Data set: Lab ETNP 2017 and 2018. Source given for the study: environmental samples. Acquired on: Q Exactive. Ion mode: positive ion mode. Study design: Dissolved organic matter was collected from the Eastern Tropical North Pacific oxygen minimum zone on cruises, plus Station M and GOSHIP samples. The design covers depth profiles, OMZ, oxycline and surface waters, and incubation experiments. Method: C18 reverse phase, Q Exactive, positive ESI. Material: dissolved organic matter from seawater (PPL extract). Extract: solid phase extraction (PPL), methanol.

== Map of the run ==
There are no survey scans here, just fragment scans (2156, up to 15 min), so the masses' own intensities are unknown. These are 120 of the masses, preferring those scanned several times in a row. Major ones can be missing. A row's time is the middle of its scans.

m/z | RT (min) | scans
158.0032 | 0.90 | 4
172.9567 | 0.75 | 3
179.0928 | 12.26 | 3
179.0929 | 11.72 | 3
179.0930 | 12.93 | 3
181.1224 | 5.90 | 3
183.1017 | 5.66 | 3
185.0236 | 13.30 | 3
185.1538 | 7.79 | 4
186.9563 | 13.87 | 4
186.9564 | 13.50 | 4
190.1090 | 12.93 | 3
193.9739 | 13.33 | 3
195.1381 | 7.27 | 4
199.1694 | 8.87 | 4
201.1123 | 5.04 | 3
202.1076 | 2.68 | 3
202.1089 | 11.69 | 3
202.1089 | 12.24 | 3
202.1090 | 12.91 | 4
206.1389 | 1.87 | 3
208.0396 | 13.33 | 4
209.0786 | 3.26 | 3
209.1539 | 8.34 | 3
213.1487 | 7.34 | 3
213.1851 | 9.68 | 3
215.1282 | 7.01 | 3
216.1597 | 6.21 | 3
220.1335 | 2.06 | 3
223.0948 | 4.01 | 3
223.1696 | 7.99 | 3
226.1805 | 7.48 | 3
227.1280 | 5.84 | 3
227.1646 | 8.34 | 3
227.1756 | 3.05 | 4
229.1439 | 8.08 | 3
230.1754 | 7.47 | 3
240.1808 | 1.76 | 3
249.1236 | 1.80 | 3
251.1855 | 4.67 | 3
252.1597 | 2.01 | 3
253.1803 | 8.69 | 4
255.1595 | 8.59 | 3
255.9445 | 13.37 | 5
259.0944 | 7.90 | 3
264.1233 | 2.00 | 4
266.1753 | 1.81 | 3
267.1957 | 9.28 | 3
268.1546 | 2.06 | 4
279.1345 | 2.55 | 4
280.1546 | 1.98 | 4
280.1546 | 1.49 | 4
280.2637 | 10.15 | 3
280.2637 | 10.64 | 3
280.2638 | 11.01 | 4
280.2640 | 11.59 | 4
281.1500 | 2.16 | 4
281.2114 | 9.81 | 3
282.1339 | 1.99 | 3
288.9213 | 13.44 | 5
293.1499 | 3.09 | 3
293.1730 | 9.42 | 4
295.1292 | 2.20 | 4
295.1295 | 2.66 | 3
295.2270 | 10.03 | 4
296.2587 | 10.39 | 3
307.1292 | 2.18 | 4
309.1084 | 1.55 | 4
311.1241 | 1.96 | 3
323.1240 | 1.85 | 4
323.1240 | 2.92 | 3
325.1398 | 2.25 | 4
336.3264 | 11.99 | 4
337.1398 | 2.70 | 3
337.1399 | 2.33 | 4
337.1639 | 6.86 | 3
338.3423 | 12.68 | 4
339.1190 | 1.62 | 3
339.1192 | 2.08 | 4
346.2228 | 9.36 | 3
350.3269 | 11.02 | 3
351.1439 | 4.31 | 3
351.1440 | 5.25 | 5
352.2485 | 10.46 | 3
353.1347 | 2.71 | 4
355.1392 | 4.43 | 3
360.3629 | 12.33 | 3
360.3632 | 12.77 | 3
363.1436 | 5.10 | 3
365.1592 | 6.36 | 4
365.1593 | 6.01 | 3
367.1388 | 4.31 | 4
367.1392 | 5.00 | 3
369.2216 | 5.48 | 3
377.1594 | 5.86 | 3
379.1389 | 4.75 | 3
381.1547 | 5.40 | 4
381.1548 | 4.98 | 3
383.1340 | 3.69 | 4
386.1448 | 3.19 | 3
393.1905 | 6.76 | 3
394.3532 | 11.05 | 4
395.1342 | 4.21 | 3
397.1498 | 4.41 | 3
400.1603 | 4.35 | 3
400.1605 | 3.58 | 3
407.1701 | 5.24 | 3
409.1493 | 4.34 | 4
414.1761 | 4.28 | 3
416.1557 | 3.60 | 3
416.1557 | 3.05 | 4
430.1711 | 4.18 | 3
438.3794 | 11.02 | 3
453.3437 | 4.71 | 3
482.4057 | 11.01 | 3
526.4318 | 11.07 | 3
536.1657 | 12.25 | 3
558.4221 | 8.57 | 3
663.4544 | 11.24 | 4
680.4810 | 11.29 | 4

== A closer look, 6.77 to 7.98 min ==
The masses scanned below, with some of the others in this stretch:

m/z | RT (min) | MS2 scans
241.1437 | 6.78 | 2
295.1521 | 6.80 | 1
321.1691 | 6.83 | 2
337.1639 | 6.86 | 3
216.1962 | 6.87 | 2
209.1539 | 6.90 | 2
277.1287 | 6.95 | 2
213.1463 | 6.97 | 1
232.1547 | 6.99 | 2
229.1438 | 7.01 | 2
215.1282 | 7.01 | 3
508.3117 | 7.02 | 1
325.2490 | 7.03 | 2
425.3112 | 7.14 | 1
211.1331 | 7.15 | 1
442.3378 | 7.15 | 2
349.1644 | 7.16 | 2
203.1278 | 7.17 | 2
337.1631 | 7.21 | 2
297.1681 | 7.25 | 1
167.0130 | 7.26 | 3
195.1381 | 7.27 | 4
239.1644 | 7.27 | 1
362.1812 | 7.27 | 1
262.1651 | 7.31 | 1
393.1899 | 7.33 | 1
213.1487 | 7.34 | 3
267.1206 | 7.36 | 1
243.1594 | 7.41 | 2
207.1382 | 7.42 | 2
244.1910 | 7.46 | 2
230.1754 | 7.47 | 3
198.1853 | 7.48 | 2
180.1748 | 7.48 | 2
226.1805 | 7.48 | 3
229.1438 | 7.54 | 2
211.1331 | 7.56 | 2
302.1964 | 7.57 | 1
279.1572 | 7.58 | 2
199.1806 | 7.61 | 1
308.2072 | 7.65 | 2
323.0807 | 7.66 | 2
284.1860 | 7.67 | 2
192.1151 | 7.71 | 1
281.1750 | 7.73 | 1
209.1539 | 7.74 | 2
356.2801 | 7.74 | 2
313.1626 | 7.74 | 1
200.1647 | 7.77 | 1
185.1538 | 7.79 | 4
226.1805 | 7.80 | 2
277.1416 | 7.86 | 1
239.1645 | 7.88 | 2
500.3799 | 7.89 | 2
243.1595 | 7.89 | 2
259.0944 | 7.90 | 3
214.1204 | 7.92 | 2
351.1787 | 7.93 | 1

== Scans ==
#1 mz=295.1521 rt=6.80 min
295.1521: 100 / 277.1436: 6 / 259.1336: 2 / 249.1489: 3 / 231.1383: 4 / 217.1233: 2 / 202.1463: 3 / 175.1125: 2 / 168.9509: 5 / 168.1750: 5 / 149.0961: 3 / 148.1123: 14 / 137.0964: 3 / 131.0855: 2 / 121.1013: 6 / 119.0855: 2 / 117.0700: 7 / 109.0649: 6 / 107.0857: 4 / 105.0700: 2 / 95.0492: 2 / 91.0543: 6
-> Best ion formula, uncertain: C14H24NaO5+. This ion alone may not settle the call. Estimated probability 0.71.
Peak formulas, by exact mass:
91.0543 = C7H7+
95.0492 = C6H7O+
105.0700 = C8H9+
107.0857 = C8H11+
109.0649 = C7H9O+
117.0700 = C9H9+
119.0855 = C9H11+
121.1013 = C9H13+
131.0855 = C10H11+
137.0964 = C9H13O+
149.0961 = C10H13O+
175.1125 = C12H15O+
217.1233 = C14H17O2+
295.1521 = C14H24NaO5+ (precursor)

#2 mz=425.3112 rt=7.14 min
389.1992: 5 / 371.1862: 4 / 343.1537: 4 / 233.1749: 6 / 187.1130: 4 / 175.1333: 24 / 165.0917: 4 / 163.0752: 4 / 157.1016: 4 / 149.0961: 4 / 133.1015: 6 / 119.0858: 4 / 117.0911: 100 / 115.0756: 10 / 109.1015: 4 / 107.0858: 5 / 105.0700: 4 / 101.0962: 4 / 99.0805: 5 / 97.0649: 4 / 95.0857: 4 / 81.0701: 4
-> [M+H]+ of C21H44O8; probably PPG (7), CC(O)COC(C)COC(C)COC(C)COC(C)COC(C)COC(C)CO or a near isomer. Estimated probability 0.79. Class: Organooxygen compounds.
Peak formulas, by exact mass:
81.0701 = C6H9+
97.0649 = C6H9O+
99.0805 = C6H11O+
107.0858 = C8H11+
109.1015 = C8H13+
115.0756 = C6H11O2+
117.0911 = C6H13O2+
119.0858 = C9H11+
133.1015 = C10H13+
157.1016 = C12H13+
175.1333 = C9H19O3+
187.1130 = C13H15O+
233.1749 = C12H25O4+
Candidates for C21H44O8 [M+H]+, with the chance of each:
PPG (7), CC(O)COC(C)COC(C)COC(C)COC(C)COC(C)COC(C)CO: 29%
CC(O)COCC(C)OCC(C)OCC(C)OCC(C)OCC(C)OCC(C)O: 5%
OCCCOCCCOCCCOCCCOCCCOCCCOCCCO: 4%
not listed: 62%

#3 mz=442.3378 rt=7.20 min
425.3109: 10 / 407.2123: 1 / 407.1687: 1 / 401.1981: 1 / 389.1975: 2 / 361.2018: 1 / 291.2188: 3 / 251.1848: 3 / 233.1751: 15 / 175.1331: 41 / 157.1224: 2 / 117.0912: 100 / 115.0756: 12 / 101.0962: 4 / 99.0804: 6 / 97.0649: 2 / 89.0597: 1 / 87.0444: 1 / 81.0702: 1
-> Comes out with scan 2, and the two masses fit one molecule, C21H44O8, as [M+H]+ there and [M+NH4]+ here. [M+NH4]+ of C21H44O8, probably PPG (7), CC(O)COC(C)COC(C)COC(C)COC(C)COC(C)COC(C)CO. Estimated probability 0.76. Class: Organooxygen compounds.
Peak formulas, by exact mass:
99.0804 = C6H11O+
115.0756 = C6H11O2+
117.0912 = C6H13O2+
175.1331 = C9H19O3+
233.1751 = C12H25O4+
425.3109 = C21H45O8+
Candidates for C21H44O8 [M+NH4]+, with the chance of each:
PPG (7), CC(O)COC(C)COC(C)COC(C)COC(C)COC(C)COC(C)CO: 76%
CC(O)COCC(C)OCC(C)OCC(C)OCC(C)OCC(C)OCC(C)O: 4%
not listed: 20%

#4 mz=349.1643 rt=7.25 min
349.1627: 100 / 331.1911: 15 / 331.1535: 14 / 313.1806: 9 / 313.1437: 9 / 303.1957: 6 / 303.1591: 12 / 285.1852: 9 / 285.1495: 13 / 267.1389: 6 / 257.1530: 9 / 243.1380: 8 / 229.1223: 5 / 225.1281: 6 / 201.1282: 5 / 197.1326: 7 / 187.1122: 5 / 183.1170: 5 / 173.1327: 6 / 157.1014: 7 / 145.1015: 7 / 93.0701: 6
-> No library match. No confident formula. Precursor loses H2O to 331.1535, 2 H2O to 313.1437, CH2O2 to 303.1591, C6H8O6 to 173.1327. By mass alone: 173.1327 C13H17+, 157.1014 C12H13+, 145.1015 C11H13+, 93.0701 C7H9+.

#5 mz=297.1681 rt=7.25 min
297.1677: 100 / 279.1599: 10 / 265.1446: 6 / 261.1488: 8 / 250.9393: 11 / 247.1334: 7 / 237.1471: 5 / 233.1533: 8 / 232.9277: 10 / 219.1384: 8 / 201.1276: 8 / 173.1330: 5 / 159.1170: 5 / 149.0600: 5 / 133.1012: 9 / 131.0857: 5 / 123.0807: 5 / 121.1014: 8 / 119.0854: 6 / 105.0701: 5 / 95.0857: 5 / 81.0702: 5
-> Best ion formula, uncertain: C14H26NaO5+. The call may need more than this one scan. Estimated probability 0.67.
Peak formulas, by exact mass:
81.0702 = C6H9+
95.0857 = C7H11+
105.0701 = C8H9+
119.0854 = C9H11+
121.1014 = C9H13+
123.0807 = C8H11O+
131.0857 = C10H11+
133.1012 = C10H13+
149.0600 = C9H9O2+
159.1170 = C12H15+
173.1330 = C13H17+
201.1276 = C14H17O+
219.1384 = C14H19O2+
237.1471 = C12H22NaO3+
297.1677 = C14H26NaO5+ (precursor)

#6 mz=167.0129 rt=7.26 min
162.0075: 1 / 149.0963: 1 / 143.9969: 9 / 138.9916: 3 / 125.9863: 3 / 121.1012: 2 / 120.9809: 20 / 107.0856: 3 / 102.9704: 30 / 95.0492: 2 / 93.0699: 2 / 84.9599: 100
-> Reads as inorganic or metal-containing ion. Estimated probability 0.80.

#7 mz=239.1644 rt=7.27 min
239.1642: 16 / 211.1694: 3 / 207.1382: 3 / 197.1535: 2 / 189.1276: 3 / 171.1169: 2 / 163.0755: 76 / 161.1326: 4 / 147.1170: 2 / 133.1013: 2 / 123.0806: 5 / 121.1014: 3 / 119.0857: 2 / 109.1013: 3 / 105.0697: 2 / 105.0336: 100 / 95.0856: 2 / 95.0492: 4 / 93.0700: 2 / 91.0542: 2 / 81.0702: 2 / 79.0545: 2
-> C14H23O3+; most likely C14H22O3 as [M+H]+. No structure assigned. Estimated probability 0.83.
Peak formulas, by exact mass:
105.0336 = C7H5O+
123.0806 = C8H11O+
161.1326 = C12H17+
239.1642 = C14H23O3+ (precursor)

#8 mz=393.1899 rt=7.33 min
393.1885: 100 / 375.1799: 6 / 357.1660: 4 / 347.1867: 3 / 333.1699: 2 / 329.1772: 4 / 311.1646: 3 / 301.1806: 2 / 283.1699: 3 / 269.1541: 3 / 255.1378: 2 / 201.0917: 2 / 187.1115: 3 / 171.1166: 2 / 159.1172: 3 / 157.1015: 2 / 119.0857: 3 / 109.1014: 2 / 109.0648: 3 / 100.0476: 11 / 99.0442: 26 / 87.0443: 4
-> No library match. No confident formula. Precursor loses H2O to 375.1799. By mass alone: 171.1166 C13H15+, 159.1172 C12H15+, 157.1015 C12H13+, 119.0857 C9H11+, 109.1014 C8H13+, 109.0648 C7H9O+, 99.0442 C5H7O2+, 87.0443 C4H7O2+.

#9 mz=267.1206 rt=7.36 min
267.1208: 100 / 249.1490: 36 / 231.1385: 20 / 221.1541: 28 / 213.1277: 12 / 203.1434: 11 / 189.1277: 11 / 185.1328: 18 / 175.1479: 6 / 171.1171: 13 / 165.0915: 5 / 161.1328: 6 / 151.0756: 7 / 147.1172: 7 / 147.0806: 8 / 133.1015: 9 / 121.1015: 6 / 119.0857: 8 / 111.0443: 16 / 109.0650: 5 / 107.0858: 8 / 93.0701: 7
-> Best ion formula, uncertain: C12H20NaO5+. This ion alone may not settle the call. Some main peaks are unassigned, so the spectrum may be mixed.

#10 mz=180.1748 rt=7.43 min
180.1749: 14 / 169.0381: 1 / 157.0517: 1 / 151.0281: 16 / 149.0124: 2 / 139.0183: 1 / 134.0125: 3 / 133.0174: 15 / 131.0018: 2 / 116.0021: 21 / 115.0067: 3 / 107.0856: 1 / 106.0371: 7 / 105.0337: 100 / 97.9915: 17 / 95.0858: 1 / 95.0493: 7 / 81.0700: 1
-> Ion formula C12H22N+; adduct and structure open. This scan alone may not settle the call. Some main peaks are unassigned, so the spectrum may be mixed.

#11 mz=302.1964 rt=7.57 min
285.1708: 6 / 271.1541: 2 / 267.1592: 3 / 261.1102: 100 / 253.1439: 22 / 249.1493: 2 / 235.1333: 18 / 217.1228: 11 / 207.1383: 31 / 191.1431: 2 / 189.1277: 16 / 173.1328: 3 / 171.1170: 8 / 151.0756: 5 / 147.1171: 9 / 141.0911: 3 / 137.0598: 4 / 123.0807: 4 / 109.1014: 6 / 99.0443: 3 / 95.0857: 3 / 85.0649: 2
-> C15H28NO5+; most likely C15H24O5 as [M+NH4]+. No structure assigned. Some main peaks are unassigned, so the spectrum may be mixed.

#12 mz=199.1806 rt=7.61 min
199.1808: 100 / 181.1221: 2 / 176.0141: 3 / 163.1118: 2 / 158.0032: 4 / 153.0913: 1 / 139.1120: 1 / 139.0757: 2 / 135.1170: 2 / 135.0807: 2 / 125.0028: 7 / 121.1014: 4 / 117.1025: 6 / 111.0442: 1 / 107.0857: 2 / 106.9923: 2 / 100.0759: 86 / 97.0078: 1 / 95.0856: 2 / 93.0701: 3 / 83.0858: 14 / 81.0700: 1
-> C11H23N2O+; most likely C11H22N2O as [M+H]+. No structure assigned. Estimated probability 0.76.
Peak formulas, by exact mass:
83.0858 = C6H11+
100.0759 = C5H10NO+
117.1025 = C5H13N2O+
121.1014 = C9H13+
199.1808 = C11H23N2O+ (precursor)

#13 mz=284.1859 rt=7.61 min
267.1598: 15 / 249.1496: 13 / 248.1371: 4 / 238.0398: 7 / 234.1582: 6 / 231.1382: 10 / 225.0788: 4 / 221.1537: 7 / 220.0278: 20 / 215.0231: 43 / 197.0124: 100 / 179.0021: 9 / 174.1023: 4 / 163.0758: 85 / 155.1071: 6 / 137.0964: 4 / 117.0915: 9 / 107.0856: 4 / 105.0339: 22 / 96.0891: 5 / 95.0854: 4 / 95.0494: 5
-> C15H26NO4+; most likely C15H22O4 as [M+NH4]+. No structure assigned. Some main peaks are unassigned, so the spectrum may be mixed.

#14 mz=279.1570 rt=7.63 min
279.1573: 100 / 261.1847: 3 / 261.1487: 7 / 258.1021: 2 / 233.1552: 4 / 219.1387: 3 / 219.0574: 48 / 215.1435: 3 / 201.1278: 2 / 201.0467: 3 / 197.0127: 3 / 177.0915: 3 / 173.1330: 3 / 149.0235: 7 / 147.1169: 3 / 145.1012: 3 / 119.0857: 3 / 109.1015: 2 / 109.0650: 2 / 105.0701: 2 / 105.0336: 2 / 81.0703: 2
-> Best ion formula, uncertain: C14H24NaO4+. This ion alone may not settle the call.

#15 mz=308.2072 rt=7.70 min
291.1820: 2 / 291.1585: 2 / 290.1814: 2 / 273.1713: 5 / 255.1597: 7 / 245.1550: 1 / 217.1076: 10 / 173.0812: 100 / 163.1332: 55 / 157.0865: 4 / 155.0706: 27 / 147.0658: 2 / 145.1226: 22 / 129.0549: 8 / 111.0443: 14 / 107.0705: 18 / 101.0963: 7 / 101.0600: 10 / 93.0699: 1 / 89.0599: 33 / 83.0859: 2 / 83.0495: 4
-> Ion formula C14H30NO6+; adduct and structure open. Estimated probability 1.00.
Peak formulas, by exact mass:
89.0599 = C4H9O2+
101.0600 = C5H9O2+
101.0963 = C6H13O+
107.0705 = C4H11O3+
111.0443 = C6H7O2+
129.0549 = C6H9O3+
145.1226 = C8H17O2+
155.0706 = C8H11O3+
157.0865 = C8H13O3+
163.1332 = C8H19O3+
255.1597 = C14H23O4+

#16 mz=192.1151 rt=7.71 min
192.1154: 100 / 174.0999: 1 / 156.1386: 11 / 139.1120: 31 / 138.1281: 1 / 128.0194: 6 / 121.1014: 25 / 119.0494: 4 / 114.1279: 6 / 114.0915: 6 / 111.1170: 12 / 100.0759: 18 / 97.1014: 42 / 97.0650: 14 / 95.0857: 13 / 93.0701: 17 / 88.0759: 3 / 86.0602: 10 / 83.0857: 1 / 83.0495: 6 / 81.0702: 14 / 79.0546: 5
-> C9H19ClNO+; most likely C9H18ClNO as [M+H]+. No structure assigned. Estimated probability 0.78.
Peak formulas, by exact mass:
79.0546 = C6H7+
81.0702 = C6H9+
83.0495 = C5H7O+
86.0602 = C4H8NO+
88.0759 = C4H10NO+
93.0701 = C7H9+
95.0857 = C7H11+
97.0650 = C6H9O+
97.1014 = C7H13+
100.0759 = C5H10NO+
111.1170 = C8H15+
114.0915 = C6H12NO+
114.1279 = C7H16N+
156.1386 = C9H18NO+
192.1154 = C9H19ClNO+ (precursor)
Candidates for C9H18ClNO [M+H]+, with the chance of each:
9-chlorononanamide, NC(=O)CCCCCCCCCl: 44%
not listed: 56%

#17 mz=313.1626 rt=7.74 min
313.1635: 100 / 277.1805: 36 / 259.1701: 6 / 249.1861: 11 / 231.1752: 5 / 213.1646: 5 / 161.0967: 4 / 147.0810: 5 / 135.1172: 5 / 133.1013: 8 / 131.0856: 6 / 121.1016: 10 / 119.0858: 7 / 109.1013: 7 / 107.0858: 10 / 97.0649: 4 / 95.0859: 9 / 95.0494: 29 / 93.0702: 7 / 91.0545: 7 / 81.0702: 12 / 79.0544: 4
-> Best ion formula, uncertain: C14H26NaO6+. This ion alone may not settle the call. Estimated probability 0.58.
Peak formulas, by exact mass:
79.0544 = C6H7+
81.0702 = C6H9+
91.0545 = C7H7+
93.0702 = C7H9+
95.0494 = C6H7O+
95.0859 = C7H11+
97.0649 = C6H9O+
107.0858 = C8H11+
109.1013 = C8H13+
119.0858 = C9H11+
121.1016 = C9H13+
131.0856 = C10H11+
133.1013 = C10H13+
135.1172 = C10H15+
147.0810 = C10H11O+
161.0967 = C11H13O+
313.1635 = C14H26NaO6+ (precursor)

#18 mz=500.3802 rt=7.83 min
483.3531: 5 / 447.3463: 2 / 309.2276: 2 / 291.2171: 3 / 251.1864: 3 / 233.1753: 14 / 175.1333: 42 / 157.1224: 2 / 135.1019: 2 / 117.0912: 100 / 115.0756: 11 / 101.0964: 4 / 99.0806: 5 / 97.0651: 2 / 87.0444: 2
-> [M+NH4]+ of C24H50O9, probably PPG (8), CC(O)COC(C)COC(C)COC(C)COC(C)COC(C)COC(C)COC(C)CO. Estimated probability 0.77. Class: Organooxygen compounds.
Peak formulas, by exact mass:
99.0806 = C6H11O+
115.0756 = C6H11O2+
117.0912 = C6H13O2+
175.1333 = C9H19O3+
233.1753 = C12H25O4+
483.3531 = C24H51O9+
Candidates for C24H50O9 [M+NH4]+, with the chance of each:
PPG (8), CC(O)COC(C)COC(C)COC(C)COC(C)COC(C)COC(C)COC(C)CO: 77%
OCCCOCCCOCCCOCCCOCCCOCCCOCCCOCCCO: 5%
CC(O)COC(C)COC(C)COC(C)COCC(C)OCC(C)OCC(C)OCC(C)O: 4%
not listed: 14%

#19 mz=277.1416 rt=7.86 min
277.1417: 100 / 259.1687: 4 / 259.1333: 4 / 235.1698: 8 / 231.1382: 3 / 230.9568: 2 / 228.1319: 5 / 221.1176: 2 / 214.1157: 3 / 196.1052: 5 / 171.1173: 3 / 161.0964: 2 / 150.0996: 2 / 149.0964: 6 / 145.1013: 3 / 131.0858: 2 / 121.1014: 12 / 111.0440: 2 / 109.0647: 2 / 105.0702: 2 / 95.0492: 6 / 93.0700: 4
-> C14H22NaO4+; most likely C14H22O4 as [M+Na]+. No structure assigned. This scan alone may not settle the call. Estimated probability 0.73.
Peak formulas, by exact mass:
93.0700 = C7H9+
95.0492 = C6H7O+
105.0702 = C8H9+
109.0647 = C7H9O+
111.0440 = C6H7O2+
121.1014 = C9H13+
131.0858 = C10H11+
145.1013 = C11H13+
149.0964 = C10H13O+
161.0964 = C11H13O+
171.1173 = C13H15+
221.1176 = C13H17O3+
277.1417 = C14H22NaO4+ (precursor)

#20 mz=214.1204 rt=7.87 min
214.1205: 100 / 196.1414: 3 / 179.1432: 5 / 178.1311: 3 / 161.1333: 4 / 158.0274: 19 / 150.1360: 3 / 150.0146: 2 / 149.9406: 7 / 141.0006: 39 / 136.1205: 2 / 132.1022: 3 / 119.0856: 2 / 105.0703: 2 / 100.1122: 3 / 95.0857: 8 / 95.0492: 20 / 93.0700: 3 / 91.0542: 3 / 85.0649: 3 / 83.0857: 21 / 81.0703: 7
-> Ion formula C12H17NNaO+; adduct and structure open. This ion alone may not settle the call.

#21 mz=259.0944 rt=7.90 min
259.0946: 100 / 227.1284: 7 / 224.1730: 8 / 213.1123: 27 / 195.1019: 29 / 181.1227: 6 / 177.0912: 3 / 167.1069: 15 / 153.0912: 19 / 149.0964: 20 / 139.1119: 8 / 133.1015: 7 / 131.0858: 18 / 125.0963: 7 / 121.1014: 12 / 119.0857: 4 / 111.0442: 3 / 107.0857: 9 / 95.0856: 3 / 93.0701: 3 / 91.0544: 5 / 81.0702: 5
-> C13H16NaO4+; most likely C13H16O4 as [M+Na]+. No structure assigned. This scan alone may not settle the call. Estimated probability 0.73.
Peak formulas, by exact mass:
81.0702 = C6H9+
91.0544 = C7H7+
93.0701 = C7H9+
95.0856 = C7H11+
107.0857 = C8H11+
111.0442 = C6H7O2+
119.0857 = C9H11+
121.1014 = C9H13+
125.0963 = C8H13O+
131.0858 = C10H11+
133.1015 = C10H13+
139.1119 = C9H15O+
149.0964 = C10H13O+
153.0912 = C9H13O2+
167.1069 = C10H15O2+
177.0912 = C11H13O2+
195.1019 = C11H15O3+
259.0946 = C13H16NaO4+ (precursor)

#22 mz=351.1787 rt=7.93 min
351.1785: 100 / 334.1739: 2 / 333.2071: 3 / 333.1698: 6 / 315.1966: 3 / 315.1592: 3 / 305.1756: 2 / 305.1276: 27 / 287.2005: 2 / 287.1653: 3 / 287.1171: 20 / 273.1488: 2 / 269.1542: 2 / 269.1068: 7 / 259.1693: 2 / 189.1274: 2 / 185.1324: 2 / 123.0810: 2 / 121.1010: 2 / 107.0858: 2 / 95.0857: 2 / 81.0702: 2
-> Best ion formula, uncertain: C17H28NaO6+. This ion alone may not settle the call.

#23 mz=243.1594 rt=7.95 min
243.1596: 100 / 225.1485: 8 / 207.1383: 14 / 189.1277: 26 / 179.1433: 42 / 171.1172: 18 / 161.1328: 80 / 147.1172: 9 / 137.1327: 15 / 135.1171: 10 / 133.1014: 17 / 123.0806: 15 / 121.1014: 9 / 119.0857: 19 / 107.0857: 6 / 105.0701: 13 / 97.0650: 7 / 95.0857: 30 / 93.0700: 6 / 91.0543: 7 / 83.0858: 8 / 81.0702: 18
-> C13H23O4+; most likely C13H22O4 as [M+H]+. No structure assigned. Estimated probability 0.97. Class: Fatty Acyls.
Peak formulas, by exact mass:
81.0702 = C6H9+
83.0858 = C6H11+
91.0543 = C7H7+
93.0700 = C7H9+
95.0857 = C7H11+
97.0650 = C6H9O+
105.0701 = C8H9+
107.0857 = C8H11+
119.0857 = C9H11+
121.1014 = C9H13+
123.0806 = C8H11O+
133.1014 = C10H13+
135.1171 = C10H15+
137.1327 = C10H17+
147.1172 = C11H15+
161.1328 = C12H17+
171.1172 = C13H15+
179.1433 = C12H19O+
189.1277 = C13H17O+
207.1383 = C13H19O2+
225.1485 = C13H21O3+
243.1596 = C13H23O4+ (precursor)

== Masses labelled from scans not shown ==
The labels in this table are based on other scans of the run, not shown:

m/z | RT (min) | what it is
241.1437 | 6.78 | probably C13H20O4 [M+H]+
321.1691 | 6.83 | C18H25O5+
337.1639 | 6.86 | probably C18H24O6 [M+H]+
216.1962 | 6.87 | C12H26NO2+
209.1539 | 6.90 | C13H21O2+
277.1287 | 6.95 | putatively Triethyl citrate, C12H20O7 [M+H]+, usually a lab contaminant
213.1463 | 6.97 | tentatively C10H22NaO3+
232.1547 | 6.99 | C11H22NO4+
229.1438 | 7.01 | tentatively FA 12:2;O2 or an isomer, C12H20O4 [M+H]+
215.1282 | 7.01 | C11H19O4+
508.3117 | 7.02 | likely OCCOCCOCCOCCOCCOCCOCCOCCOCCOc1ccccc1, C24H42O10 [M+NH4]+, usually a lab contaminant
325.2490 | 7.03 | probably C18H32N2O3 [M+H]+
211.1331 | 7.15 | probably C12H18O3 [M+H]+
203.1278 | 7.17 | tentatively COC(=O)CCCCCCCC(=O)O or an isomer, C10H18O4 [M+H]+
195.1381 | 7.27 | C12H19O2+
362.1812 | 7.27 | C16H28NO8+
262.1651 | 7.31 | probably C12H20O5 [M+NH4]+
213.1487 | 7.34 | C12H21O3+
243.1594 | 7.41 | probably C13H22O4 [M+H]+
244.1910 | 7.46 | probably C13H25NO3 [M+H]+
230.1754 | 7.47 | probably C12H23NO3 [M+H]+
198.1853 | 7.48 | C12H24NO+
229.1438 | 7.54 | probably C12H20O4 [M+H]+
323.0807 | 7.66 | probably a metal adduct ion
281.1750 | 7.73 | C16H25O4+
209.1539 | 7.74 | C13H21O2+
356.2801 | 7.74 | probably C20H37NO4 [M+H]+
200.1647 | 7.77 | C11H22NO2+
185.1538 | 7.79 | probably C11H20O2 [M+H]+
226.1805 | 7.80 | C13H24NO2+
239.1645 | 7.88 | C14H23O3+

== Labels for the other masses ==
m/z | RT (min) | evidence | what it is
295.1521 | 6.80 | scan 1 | tentatively C14H24NaO5+
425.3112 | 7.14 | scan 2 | likely PPG (7) or an isomer, C21H44O8 [M+H]+, usually a lab contaminant
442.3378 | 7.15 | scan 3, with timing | probably [M+NH4]+ of the molecule that gives 425.3112 (likely PPG (7) or an isomer), usually a lab contaminant
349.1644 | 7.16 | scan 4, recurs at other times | unknown (perhaps background, or a peak's tail)
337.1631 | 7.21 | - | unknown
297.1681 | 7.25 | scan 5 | tentatively C14H26NaO5+
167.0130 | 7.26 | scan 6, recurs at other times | probably an inorganic or metal-containing ion (perhaps background, or a peak's tail)
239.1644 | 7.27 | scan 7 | probably C14H22O3 [M+H]+
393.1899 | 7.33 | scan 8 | unknown
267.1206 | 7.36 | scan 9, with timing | probably [M+Na]+ of the molecule that gives 262.1651 (C12H20O5)
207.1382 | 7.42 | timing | probably [M+H-2H2O]+ of the molecule that gives 243.1594 (C13H22O4)
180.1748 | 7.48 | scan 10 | probably C12H22N+ (the spectrum may be mixed)
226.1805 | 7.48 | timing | probably [M+H-H2O]+ of the molecule that gives 244.1910 (C13H25NO3)
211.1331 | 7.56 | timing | probably [M+H-H2O]+ of the molecule that gives 229.1438 (C12H20O4)
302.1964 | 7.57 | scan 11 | probably C15H24O5 [M+NH4]+ (the spectrum may be mixed)
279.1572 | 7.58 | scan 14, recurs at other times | tentatively C14H24NaO4+ (perhaps background, or a peak's tail)
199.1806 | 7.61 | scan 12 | probably C11H22N2O [M+H]+
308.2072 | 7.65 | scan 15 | C14H30NO6+
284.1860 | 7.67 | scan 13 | probably C15H22O4 [M+NH4]+ (the spectrum may be mixed)
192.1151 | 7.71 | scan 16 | probably C9H18ClNO [M+H]+
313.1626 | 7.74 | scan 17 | tentatively C14H26NaO6+
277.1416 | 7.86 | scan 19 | probably C14H22O4 [M+Na]+
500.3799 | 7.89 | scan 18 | likely PPG (8), C24H50O9 [M+NH4]+, usually a lab contaminant
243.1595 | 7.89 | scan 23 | probably C13H22O4 [M+H]+
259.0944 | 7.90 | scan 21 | probably C13H16O4 [M+Na]+
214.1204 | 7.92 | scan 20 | probably C12H17NNaO+
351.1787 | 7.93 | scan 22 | tentatively C17H28NaO6+

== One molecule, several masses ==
- At 7.14 min, 2 masses probably come from one molecule, likely PPG (7) or an isomer (C21H44O8), usually a lab contaminant: 425.3112 [M+H]+ and 442.3378 [M+NH4]+.
- At 7.31 min, 2 masses probably come from one molecule, C12H20O5: 262.1651 [M+NH4]+ and 267.1206 [M+Na]+.
- At 7.41 min, 2 masses probably come from one molecule, C13H22O4: 243.1594 [M+H]+ and 207.1382 [M+H-2H2O]+.
- At 7.46 min, 2 masses probably come from one molecule, C13H25NO3: 244.1910 [M+H]+ and 226.1805 [M+H-H2O]+.
- At 7.54 min, 2 masses probably come from one molecule, C12H20O4: 229.1438 [M+H]+ and 211.1331 [M+H-H2O]+.